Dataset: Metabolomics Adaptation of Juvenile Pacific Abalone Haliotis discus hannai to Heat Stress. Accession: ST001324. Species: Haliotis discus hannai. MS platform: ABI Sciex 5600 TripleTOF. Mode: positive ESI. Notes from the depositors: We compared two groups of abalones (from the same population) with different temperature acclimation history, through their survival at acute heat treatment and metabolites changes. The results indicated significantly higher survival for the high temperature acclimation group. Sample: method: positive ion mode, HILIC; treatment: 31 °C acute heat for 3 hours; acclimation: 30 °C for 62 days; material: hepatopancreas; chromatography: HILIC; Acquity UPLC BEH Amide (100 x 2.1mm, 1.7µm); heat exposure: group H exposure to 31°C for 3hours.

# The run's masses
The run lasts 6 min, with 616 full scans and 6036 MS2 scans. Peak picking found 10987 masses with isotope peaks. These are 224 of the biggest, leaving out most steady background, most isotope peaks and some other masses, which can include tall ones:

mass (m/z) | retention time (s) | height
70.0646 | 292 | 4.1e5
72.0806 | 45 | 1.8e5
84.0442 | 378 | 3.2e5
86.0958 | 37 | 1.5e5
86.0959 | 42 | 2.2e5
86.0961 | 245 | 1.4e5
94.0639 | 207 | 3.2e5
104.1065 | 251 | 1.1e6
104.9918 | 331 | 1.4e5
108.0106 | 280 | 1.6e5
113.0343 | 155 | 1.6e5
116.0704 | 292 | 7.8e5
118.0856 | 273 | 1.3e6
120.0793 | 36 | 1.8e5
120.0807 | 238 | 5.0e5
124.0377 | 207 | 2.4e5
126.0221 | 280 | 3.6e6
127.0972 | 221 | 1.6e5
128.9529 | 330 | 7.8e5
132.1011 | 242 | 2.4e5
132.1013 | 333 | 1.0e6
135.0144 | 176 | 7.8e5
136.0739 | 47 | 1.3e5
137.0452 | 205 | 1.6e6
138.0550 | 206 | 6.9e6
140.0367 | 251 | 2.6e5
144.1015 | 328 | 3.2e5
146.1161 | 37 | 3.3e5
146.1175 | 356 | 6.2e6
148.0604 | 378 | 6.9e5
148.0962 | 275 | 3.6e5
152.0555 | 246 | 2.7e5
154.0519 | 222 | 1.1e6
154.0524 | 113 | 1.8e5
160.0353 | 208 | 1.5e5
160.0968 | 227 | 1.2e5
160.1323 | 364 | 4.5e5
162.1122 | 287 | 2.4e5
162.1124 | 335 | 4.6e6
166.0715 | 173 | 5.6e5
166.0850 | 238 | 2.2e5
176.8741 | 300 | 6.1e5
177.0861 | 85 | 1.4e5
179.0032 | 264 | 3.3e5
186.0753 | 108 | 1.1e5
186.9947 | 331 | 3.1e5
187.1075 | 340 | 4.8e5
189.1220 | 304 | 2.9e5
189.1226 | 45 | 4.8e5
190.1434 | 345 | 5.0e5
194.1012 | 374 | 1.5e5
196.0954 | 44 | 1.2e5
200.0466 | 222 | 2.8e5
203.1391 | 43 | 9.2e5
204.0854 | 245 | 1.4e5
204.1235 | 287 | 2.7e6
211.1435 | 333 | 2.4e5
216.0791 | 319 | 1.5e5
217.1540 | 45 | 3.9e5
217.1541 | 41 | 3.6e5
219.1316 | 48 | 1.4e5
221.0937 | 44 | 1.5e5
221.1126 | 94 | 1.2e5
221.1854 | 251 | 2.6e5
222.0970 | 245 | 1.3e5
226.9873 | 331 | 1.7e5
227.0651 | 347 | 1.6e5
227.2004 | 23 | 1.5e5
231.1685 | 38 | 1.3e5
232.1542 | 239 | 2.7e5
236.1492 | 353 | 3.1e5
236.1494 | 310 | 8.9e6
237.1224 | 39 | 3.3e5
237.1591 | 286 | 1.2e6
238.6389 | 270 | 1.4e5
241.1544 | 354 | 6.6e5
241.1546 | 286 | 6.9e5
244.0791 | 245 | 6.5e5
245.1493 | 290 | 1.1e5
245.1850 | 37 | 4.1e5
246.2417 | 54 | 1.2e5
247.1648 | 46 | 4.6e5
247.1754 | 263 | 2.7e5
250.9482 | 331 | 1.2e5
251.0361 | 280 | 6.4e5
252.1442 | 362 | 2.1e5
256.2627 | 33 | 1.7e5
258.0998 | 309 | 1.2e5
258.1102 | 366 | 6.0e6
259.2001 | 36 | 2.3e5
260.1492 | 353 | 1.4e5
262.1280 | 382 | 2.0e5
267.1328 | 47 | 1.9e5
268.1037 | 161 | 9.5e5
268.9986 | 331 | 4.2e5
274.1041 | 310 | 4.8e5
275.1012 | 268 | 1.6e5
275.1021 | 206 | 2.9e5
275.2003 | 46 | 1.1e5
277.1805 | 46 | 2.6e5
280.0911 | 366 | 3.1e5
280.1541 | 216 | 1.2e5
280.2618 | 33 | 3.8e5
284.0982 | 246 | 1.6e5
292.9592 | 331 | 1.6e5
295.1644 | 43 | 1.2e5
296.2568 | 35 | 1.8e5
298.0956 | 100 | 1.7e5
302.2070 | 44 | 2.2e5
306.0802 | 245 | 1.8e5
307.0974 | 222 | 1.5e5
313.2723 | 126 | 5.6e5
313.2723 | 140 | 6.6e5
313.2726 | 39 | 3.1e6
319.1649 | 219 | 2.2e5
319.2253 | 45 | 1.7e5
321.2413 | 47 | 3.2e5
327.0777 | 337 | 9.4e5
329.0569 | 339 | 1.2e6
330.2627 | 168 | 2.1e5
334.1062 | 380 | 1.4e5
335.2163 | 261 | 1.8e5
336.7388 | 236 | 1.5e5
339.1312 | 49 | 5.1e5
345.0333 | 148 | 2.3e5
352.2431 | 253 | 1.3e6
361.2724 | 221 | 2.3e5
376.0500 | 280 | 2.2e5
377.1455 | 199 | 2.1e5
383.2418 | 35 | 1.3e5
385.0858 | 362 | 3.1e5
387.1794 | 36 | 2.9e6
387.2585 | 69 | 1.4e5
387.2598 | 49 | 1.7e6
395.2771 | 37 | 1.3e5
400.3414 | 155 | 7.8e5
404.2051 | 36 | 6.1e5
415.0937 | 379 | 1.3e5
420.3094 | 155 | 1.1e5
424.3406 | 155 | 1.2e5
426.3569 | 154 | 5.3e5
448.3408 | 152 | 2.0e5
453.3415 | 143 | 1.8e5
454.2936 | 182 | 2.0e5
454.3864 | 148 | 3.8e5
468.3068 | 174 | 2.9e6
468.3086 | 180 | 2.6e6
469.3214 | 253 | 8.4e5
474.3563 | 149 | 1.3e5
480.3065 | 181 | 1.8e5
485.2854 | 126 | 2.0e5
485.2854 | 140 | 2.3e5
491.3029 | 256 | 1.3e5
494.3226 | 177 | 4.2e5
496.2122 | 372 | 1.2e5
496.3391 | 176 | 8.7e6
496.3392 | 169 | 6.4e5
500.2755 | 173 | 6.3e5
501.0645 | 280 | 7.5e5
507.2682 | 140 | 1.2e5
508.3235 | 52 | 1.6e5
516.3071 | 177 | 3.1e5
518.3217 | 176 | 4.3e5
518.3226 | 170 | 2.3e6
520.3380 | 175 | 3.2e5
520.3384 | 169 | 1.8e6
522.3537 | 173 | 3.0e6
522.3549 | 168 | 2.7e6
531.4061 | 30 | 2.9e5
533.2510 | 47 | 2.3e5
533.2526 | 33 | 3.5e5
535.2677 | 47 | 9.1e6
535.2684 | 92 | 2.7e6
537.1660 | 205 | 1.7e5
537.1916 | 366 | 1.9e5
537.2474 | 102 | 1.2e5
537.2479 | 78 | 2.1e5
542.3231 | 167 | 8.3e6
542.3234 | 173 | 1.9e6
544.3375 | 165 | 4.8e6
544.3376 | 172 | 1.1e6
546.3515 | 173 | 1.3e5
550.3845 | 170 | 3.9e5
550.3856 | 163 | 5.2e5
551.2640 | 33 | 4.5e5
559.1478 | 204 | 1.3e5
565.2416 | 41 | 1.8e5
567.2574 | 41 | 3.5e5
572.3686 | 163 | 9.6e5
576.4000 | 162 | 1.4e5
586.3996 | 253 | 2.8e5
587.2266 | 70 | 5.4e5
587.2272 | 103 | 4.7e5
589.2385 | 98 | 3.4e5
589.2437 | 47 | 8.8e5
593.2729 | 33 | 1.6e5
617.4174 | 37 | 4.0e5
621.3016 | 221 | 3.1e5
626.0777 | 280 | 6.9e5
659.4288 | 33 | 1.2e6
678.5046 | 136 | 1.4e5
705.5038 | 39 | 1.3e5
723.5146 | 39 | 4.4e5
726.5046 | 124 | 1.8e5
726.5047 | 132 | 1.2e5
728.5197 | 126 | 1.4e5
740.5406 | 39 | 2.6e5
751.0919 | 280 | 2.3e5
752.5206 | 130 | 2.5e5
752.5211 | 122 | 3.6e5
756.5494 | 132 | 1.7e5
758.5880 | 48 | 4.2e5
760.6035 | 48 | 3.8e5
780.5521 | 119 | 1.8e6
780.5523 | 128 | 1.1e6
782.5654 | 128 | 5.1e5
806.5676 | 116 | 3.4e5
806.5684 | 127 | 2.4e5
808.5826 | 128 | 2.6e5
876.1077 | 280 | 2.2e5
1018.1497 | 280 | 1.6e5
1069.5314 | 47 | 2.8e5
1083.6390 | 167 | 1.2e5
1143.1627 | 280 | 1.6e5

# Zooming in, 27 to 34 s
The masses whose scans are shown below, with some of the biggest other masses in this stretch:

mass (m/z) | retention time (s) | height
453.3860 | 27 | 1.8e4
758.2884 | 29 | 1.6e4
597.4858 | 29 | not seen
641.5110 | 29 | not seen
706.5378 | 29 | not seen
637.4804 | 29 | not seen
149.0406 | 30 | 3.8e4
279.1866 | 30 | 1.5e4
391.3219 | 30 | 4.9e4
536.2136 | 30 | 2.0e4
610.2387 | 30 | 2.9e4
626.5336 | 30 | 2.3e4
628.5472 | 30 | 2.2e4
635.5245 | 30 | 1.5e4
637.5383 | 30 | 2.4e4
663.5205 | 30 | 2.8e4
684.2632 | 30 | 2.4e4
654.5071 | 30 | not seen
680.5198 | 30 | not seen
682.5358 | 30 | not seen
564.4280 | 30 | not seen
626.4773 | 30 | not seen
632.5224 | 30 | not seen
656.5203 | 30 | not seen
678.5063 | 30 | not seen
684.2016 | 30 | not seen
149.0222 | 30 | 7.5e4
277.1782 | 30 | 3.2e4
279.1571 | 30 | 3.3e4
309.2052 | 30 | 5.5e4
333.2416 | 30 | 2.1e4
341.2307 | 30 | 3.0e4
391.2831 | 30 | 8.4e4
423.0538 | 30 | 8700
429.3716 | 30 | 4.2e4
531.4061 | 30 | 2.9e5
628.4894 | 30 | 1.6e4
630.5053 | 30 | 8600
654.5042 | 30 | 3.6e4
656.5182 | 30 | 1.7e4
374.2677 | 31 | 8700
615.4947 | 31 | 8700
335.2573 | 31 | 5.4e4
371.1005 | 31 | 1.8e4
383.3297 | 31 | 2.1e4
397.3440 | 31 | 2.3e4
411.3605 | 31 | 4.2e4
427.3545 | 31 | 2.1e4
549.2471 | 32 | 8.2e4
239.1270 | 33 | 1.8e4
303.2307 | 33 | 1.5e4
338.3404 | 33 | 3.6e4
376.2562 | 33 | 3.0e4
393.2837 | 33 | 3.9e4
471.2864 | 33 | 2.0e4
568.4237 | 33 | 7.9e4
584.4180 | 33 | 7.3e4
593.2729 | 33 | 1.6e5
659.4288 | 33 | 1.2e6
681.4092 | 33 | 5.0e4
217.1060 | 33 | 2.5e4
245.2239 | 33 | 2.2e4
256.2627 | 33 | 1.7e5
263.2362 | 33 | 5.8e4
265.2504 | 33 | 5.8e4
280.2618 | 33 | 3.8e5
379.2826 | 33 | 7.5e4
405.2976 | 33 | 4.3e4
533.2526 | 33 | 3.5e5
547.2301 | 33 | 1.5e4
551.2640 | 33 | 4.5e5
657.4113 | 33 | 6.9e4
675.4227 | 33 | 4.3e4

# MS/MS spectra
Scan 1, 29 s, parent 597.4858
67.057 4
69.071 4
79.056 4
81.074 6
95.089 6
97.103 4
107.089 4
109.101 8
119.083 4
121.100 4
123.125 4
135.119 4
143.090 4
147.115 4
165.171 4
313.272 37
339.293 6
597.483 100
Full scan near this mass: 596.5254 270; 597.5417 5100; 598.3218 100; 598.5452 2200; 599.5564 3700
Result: Fragments with one fitting formula: 135.119 C10H15+, 97.103 C7H13+, 79.056 C6H7+, 69.071 C5H9+.

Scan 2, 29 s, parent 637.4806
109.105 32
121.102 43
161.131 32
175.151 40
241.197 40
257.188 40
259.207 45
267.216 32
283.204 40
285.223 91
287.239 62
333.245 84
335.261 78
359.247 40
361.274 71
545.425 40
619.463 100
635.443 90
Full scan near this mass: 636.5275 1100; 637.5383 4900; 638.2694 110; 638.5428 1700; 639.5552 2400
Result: Composition C39H66NaO5+; not identified further. This ion alone may not settle the call. (p = 0.96).
Annotated peaks:
  121.102 C9H13+
  257.188 C16H26NaO+
  283.204 C18H28NaO+

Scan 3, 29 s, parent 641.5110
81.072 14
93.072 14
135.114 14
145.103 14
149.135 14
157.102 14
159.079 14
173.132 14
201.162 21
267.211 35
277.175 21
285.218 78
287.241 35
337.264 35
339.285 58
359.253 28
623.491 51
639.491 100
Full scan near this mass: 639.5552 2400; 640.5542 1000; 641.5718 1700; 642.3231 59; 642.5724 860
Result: Fragments with one fitting formula: 149.135 C11H17+, 145.103 C11H13+, 93.072 C7H9+, 81.072 C6H9+.

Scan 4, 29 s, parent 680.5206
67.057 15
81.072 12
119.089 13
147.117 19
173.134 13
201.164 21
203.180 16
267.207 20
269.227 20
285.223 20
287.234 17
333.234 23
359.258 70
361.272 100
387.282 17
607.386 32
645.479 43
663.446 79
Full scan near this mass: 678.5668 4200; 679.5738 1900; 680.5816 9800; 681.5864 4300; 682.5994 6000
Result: Composition C43H70NO5+; not identified further.

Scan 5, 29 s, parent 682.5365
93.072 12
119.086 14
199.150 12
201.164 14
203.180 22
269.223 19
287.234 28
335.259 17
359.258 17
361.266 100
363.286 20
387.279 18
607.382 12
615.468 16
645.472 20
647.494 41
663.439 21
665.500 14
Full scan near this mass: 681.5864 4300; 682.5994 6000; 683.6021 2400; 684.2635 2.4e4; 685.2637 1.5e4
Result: Best ion formula, uncertain: C43H70NO5+. What was isolated is the M+2 isotope of that ion. (p = 0.80)

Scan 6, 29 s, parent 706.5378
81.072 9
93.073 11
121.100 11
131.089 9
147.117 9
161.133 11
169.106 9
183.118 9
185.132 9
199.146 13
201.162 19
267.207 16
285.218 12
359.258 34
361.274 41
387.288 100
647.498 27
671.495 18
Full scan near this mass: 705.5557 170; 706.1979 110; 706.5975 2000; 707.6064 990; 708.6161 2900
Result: Best ion formula, uncertain: C45H72NO5+.

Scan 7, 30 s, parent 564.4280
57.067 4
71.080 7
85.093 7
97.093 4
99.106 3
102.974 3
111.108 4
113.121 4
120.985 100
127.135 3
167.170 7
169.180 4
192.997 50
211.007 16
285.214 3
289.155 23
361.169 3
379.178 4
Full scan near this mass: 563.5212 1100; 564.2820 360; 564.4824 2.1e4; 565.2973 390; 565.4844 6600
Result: Ranked ion formulas (unconfirmed): C30H62NO6S+ 0.31.

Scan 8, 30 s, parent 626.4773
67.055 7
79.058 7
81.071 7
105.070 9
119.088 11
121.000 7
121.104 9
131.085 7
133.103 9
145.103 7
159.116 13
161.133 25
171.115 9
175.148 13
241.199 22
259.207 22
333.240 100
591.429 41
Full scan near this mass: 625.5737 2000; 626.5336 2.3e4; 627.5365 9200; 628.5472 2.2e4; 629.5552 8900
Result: Best ion formula, uncertain: C39H64NO5+.

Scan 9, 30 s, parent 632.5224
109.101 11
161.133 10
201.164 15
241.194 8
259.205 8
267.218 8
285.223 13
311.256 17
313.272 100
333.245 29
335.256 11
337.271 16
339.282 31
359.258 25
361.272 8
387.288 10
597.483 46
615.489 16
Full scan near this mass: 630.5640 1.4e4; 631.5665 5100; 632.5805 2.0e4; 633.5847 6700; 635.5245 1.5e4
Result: Composition C39H70NO5+; not identified further.

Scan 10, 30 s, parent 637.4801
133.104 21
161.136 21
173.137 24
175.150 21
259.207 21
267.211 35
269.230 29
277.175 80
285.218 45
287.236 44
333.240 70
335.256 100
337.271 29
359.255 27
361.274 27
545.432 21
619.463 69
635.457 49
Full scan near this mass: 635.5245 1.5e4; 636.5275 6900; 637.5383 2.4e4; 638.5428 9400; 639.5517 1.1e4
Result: Best ion formula, uncertain: C39H66NaO5+.
Annotated peaks:
  175.150 C13H19+
  269.230 C20H29+
  287.236 C18H32NaO+
  333.240 C19H34NaO3+
  335.256 C19H36NaO3+
  337.271 C19H38NaO3+
  359.255 C21H36NaO3+

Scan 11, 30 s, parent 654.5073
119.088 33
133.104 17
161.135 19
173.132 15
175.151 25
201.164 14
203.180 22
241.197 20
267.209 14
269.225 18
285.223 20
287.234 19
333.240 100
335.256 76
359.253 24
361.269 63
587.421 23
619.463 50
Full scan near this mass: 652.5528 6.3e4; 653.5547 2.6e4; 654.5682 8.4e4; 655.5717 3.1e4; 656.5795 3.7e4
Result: Composition C39H69NNaO5+; not identified further. This ion alone may not settle the call. (p = 0.96).
Annotated peaks:
  119.088 C9H11+
  161.135 C12H17+
  333.240 C19H34NaO3+
  335.256 C19H36NaO3+

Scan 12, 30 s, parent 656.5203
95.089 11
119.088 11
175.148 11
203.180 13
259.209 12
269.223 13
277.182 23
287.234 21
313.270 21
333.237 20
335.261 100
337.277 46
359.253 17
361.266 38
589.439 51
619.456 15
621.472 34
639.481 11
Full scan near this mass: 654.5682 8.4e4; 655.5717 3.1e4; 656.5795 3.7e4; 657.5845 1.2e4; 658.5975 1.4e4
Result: Best ion formula, uncertain: C41H70NO5+.

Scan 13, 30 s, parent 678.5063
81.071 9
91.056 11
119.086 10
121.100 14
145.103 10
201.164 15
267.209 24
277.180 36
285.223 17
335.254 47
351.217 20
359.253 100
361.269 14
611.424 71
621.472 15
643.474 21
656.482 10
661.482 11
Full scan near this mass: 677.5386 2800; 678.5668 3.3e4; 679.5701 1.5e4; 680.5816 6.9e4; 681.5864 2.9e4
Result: Best ion formula, uncertain: C41H69NNaO5+. This ion alone may not settle the call.

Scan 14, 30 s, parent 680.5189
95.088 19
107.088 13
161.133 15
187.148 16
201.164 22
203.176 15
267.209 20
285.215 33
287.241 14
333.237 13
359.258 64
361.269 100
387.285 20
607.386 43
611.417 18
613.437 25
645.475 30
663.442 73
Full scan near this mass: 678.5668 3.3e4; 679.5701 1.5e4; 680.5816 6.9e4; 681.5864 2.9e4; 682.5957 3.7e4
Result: Composition C43H70NO5+; not identified further. Some main peaks are unassigned, so the spectrum may be mixed.

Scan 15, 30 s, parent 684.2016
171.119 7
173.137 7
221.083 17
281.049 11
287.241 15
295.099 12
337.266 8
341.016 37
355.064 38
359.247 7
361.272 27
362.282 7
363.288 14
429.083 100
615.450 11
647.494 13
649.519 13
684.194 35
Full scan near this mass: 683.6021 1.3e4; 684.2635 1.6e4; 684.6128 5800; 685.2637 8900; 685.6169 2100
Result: Fragments with one fitting formula: 171.119 C13H15+.

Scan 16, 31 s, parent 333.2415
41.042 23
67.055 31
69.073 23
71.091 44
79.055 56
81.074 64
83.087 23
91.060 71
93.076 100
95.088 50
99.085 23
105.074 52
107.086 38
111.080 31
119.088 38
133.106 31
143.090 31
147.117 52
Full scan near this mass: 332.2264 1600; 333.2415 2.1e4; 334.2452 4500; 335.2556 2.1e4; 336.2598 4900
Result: Best ion formula, uncertain: C21H33O3+. Some main peaks are unassigned, so the spectrum may be mixed.

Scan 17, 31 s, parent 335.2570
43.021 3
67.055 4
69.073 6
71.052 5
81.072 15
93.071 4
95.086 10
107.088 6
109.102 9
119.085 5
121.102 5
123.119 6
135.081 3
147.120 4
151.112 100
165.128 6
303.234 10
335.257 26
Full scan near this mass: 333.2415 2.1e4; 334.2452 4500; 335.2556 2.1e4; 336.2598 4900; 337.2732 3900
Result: Composition C21H35O3+; not identified further. (p = 0.94).
Annotated peaks:
  67.055 C5H7+
  81.072 C6H9+
  93.071 C7H9+
  95.086 C7H11+
  107.088 C8H11+
  109.102 C8H13+
  121.102 C9H13+
  123.119 C9H15+
  151.112 C10H15O+
  165.128 C11H17O+
  303.234 C20H31O2+ (CH4O lost)

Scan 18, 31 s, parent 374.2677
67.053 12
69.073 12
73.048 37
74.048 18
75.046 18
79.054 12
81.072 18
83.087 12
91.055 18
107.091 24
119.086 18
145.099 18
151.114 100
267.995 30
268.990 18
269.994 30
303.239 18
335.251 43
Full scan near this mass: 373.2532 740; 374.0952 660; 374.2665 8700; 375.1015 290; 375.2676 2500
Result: Best ion formula, uncertain: C23H36NO3+.

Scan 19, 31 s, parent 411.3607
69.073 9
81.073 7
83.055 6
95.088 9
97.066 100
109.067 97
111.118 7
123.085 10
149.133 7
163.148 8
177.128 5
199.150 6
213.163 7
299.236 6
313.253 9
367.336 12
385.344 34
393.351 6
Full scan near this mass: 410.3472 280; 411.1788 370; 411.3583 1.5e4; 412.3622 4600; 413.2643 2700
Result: Ion C29H47O+, likely [M+H]+ of C29H46O; structure open. (p = 0.93). Class: Steroids and steroid derivatives.
Chance of each structure for C29H46O [M+H]+:
  21% Stigmasta-4,22-dien-3-one, CCC(C=CC(C)C1CCC2C3CCC4=CC(=O)CCC4(C)C3CCC12C)C(C)C
  3% C=C(CCC(C)C1CCC2C3CCC4=CC(=O)CCC4(C)C3CCC12C)C(C)CC
  76% none of these
Annotated peaks:
  95.088 C7H11+
  97.066 C6H9O+
  109.067 C7H9O+
  111.118 C8H15+
  149.133 C11H17+
  177.128 C12H17O+
  199.150 C15H19+
  313.253 C22H33O+ (C7H14 lost)
  367.336 C27H43+ (C2H4O lost)
  393.351 C29H45+ (H2O lost)

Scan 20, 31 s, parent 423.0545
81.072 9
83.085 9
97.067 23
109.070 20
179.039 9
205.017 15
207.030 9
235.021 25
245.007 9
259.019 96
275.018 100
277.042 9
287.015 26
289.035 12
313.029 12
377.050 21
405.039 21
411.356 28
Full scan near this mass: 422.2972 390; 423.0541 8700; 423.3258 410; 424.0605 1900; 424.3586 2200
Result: Ranked ion formulas (unconfirmed): C12H16N4O11P+ 0.10. Fragments with one fitting formula: 97.067 C6H9O+, 81.072 C6H9+.

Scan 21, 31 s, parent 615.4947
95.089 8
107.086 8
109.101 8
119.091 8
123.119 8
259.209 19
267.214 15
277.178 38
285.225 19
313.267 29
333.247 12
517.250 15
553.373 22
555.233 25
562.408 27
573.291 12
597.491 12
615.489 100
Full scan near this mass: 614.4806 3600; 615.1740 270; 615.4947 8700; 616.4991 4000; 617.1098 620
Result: Losses from the precursor: H2O to 597.491. Fragments with one fitting formula: 123.119 C9H15+.

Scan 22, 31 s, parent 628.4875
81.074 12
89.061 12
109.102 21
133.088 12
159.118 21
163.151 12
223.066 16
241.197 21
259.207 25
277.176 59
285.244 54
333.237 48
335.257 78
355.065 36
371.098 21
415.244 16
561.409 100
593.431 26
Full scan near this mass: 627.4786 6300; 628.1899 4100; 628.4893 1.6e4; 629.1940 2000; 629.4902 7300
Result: Best ion formula, uncertain: C39H64NO5+. What was isolated is the M+2 isotope of that ion.

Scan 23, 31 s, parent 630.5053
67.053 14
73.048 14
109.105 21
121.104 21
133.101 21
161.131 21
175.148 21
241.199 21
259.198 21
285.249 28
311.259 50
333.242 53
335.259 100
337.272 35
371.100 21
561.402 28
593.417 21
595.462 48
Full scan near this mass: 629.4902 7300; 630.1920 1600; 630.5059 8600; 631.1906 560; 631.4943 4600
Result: Best ion formula, uncertain: C39H68NO5+.

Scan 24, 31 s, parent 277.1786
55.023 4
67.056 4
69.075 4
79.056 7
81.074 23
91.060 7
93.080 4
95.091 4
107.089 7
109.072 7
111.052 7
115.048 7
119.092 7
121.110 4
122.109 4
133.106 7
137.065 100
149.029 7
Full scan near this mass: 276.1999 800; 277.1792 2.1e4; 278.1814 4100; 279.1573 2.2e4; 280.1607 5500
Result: Best ion formula, uncertain: C17H25O3+. The call may need more than this one scan. Some main peaks are unassigned, so the spectrum may be mixed.

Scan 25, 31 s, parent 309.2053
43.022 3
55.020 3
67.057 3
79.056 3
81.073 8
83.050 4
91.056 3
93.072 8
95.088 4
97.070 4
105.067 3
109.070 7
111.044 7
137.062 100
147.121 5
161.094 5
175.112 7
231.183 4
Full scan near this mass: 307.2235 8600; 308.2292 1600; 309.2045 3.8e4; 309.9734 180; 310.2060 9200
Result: Best ion formula, uncertain: C18H29O4+. (p = 0.86).
Chance of each structure for C18H28O4 [M+H]+:
  25% 5-O-Methylembelin, CCCCCCCCCCCC1=C(O)C(=O)C=C(OC)C1=O
  5% 3-dodecyl-2,5-dihydroxycyclohexa-2,5-diene-1,4-dione, CCCCCCCCCCCCC1=C(O)C(=O)C=C(O)C1=O
  4% CCC(C)(CC(C)(C)C)C(=O)OC1C2CC3C(=O)OC1C3C2
  3% CC(C)CC(C)(C(=O)OC1C2CC3C(=O)OC1C3C2)C(C)C
  63% none of these
Annotated peaks:
  83.050 C5H7O+
  93.072 C7H9+
  111.044 C6H7O2+
  137.062 C8H9O2+
  175.112 C12H15O+

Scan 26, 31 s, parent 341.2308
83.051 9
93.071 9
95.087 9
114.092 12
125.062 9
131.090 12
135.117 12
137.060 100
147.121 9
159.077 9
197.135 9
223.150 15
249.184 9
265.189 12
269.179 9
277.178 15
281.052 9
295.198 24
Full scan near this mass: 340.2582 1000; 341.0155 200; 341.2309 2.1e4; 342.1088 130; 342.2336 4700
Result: Best ion formula, uncertain: C19H33O5+. The call may need more than this one scan. (p = 0.78).
Annotated peaks:
  83.051 C5H7O+
  93.071 C7H9+
  95.087 C7H11+
  125.062 C7H9O2+
  135.117 C10H15+
  137.060 C8H9O2+
  223.150 C17H19+
  269.179 C15H25O4+ (C4H8O lost)

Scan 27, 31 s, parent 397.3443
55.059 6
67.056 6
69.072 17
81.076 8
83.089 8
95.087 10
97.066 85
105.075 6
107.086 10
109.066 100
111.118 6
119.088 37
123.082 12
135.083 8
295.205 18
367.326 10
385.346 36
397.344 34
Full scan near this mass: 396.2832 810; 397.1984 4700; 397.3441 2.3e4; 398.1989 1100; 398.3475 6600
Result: Best ion formula, uncertain: C28H45O+. (p = 0.67). Class: Steroids and steroid derivatives.
Chance of each structure for C28H44O [M+H]+:
  14% C=C(C)C(C)CCC(C)C1CCC2C3CCC4=CC(=O)CCC4(C)C3CCC12C
  10% C=CC(C)CCCC(C)C1CCC2C3CCC4=CC(=O)CCC4(C)C3CCC12C
  8% CC(C)C(C)C=CC(C)C1CCC2C3CCC4=CC(=O)CCC4(C)C3CCC12C
  7% CC(C)=C(C)CCC(C)C1CCC2C3CCC4=CC(=O)CCC4(C)C3CCC12C
  3% Ergosta-4,24(28)-dien-3-one, C=C(CCC(C)C1CCC2C3CCC4=CC(=O)CCC4(C)C3CCC12C)C(C)C
  58% none of these
Annotated peaks:
  67.056 C5H7+
  69.072 C5H9+
  95.087 C7H11+
  97.066 C6H9O+
  107.086 C8H11+
  109.066 C7H9O+
  111.118 C8H15+
  119.088 C9H11+
  123.082 C8H11O+

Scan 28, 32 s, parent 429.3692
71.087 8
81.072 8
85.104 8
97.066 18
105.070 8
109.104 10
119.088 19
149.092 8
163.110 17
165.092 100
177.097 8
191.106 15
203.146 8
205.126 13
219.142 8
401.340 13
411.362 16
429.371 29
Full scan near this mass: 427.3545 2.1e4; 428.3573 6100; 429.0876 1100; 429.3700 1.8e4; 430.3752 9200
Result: Best ion formula, uncertain: C29H49O2+. (p = 0.59).
Annotated peaks:
  71.087 C5H11+
  81.072 C6H9+
  97.066 C6H9O+
  105.070 C8H9+
  119.088 C9H11+
  165.092 C10H13O2+
  191.106 C12H15O2+
  203.146 C14H19O+
  205.126 C13H17O2+
  219.142 C14H19O2+
  411.362 C29H47O+ (H2O lost)
  429.371 C29H49O2+ (precursor)

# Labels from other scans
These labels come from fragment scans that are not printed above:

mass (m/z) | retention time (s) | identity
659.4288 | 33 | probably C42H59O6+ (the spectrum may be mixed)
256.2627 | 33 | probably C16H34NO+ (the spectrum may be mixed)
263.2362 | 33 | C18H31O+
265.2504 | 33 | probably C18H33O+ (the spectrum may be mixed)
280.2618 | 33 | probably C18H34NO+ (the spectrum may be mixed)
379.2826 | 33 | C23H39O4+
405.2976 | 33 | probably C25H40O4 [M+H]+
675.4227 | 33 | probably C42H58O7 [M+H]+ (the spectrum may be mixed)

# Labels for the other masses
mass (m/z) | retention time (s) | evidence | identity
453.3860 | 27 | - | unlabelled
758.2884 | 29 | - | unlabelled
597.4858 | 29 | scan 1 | unlabelled
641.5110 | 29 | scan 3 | unlabelled
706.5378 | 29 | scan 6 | tentatively C45H72NO5+ (not in the survey scan, so doubtful)
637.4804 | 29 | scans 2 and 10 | probably C39H66NaO5+ (not in the survey scan, so doubtful)
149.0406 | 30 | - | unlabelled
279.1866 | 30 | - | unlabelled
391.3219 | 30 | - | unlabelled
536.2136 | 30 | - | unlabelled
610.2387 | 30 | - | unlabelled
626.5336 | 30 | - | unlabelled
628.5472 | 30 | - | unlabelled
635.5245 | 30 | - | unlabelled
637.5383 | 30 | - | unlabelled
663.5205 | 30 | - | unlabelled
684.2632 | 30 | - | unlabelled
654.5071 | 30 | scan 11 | probably C39H69NNaO5+ (not in the survey scan, so doubtful)
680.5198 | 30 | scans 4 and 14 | probably C43H70NO5+ (not in the survey scan, so doubtful)
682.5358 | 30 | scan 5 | perhaps an isotope peak of C43H70NO5+ (not in the survey scan, so doubtful)
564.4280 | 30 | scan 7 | unlabelled
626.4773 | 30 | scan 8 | tentatively C39H64NO5+ (not in the survey scan, so doubtful)
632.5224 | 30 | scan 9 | probably C39H70NO5+ (not in the survey scan, so doubtful)
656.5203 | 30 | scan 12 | tentatively C41H70NO5+ (not in the survey scan, so doubtful)
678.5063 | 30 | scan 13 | tentatively C41H69NNaO5+ (not in the survey scan, so doubtful)
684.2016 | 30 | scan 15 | unlabelled
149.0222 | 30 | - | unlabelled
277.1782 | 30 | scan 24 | tentatively C17H25O3+ (the spectrum may be mixed)
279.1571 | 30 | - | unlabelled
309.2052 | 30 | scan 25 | tentatively C18H29O4+
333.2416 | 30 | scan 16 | tentatively C21H33O3+ (the spectrum may be mixed)
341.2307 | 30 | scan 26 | tentatively C19H33O5+
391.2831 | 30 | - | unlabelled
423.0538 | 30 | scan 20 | unlabelled
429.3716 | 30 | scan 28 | tentatively C29H49O2+
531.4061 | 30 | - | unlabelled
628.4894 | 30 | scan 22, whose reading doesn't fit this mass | unlabelled
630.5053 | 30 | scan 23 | tentatively C39H68NO5+
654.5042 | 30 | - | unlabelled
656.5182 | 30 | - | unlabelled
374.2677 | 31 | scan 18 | tentatively C23H36NO3+
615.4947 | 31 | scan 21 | unlabelled
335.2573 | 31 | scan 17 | C21H35O3+
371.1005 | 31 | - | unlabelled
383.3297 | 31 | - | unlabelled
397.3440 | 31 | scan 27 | tentatively C28H45O+
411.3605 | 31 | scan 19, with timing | C29H47O+, probably an in-source fragment of the molecule that gives 429.3716 (tentatively C29H49O2+)
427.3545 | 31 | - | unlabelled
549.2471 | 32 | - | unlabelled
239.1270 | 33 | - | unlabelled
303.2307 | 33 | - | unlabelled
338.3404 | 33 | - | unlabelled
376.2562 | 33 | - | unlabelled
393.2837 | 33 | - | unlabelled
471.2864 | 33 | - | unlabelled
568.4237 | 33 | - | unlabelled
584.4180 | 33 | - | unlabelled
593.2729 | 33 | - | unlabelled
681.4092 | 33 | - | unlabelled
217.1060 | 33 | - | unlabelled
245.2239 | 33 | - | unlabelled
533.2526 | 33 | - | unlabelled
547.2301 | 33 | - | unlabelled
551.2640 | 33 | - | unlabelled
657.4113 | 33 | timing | probably [M+H-H2O]+ of the molecule that gives 675.4227 (C42H58O7)

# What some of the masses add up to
- At 33 s, 2 masses probably come from one molecule, C42H58O7: 675.4227 [M+H]+ and 657.4113 [M+H-H2O]+.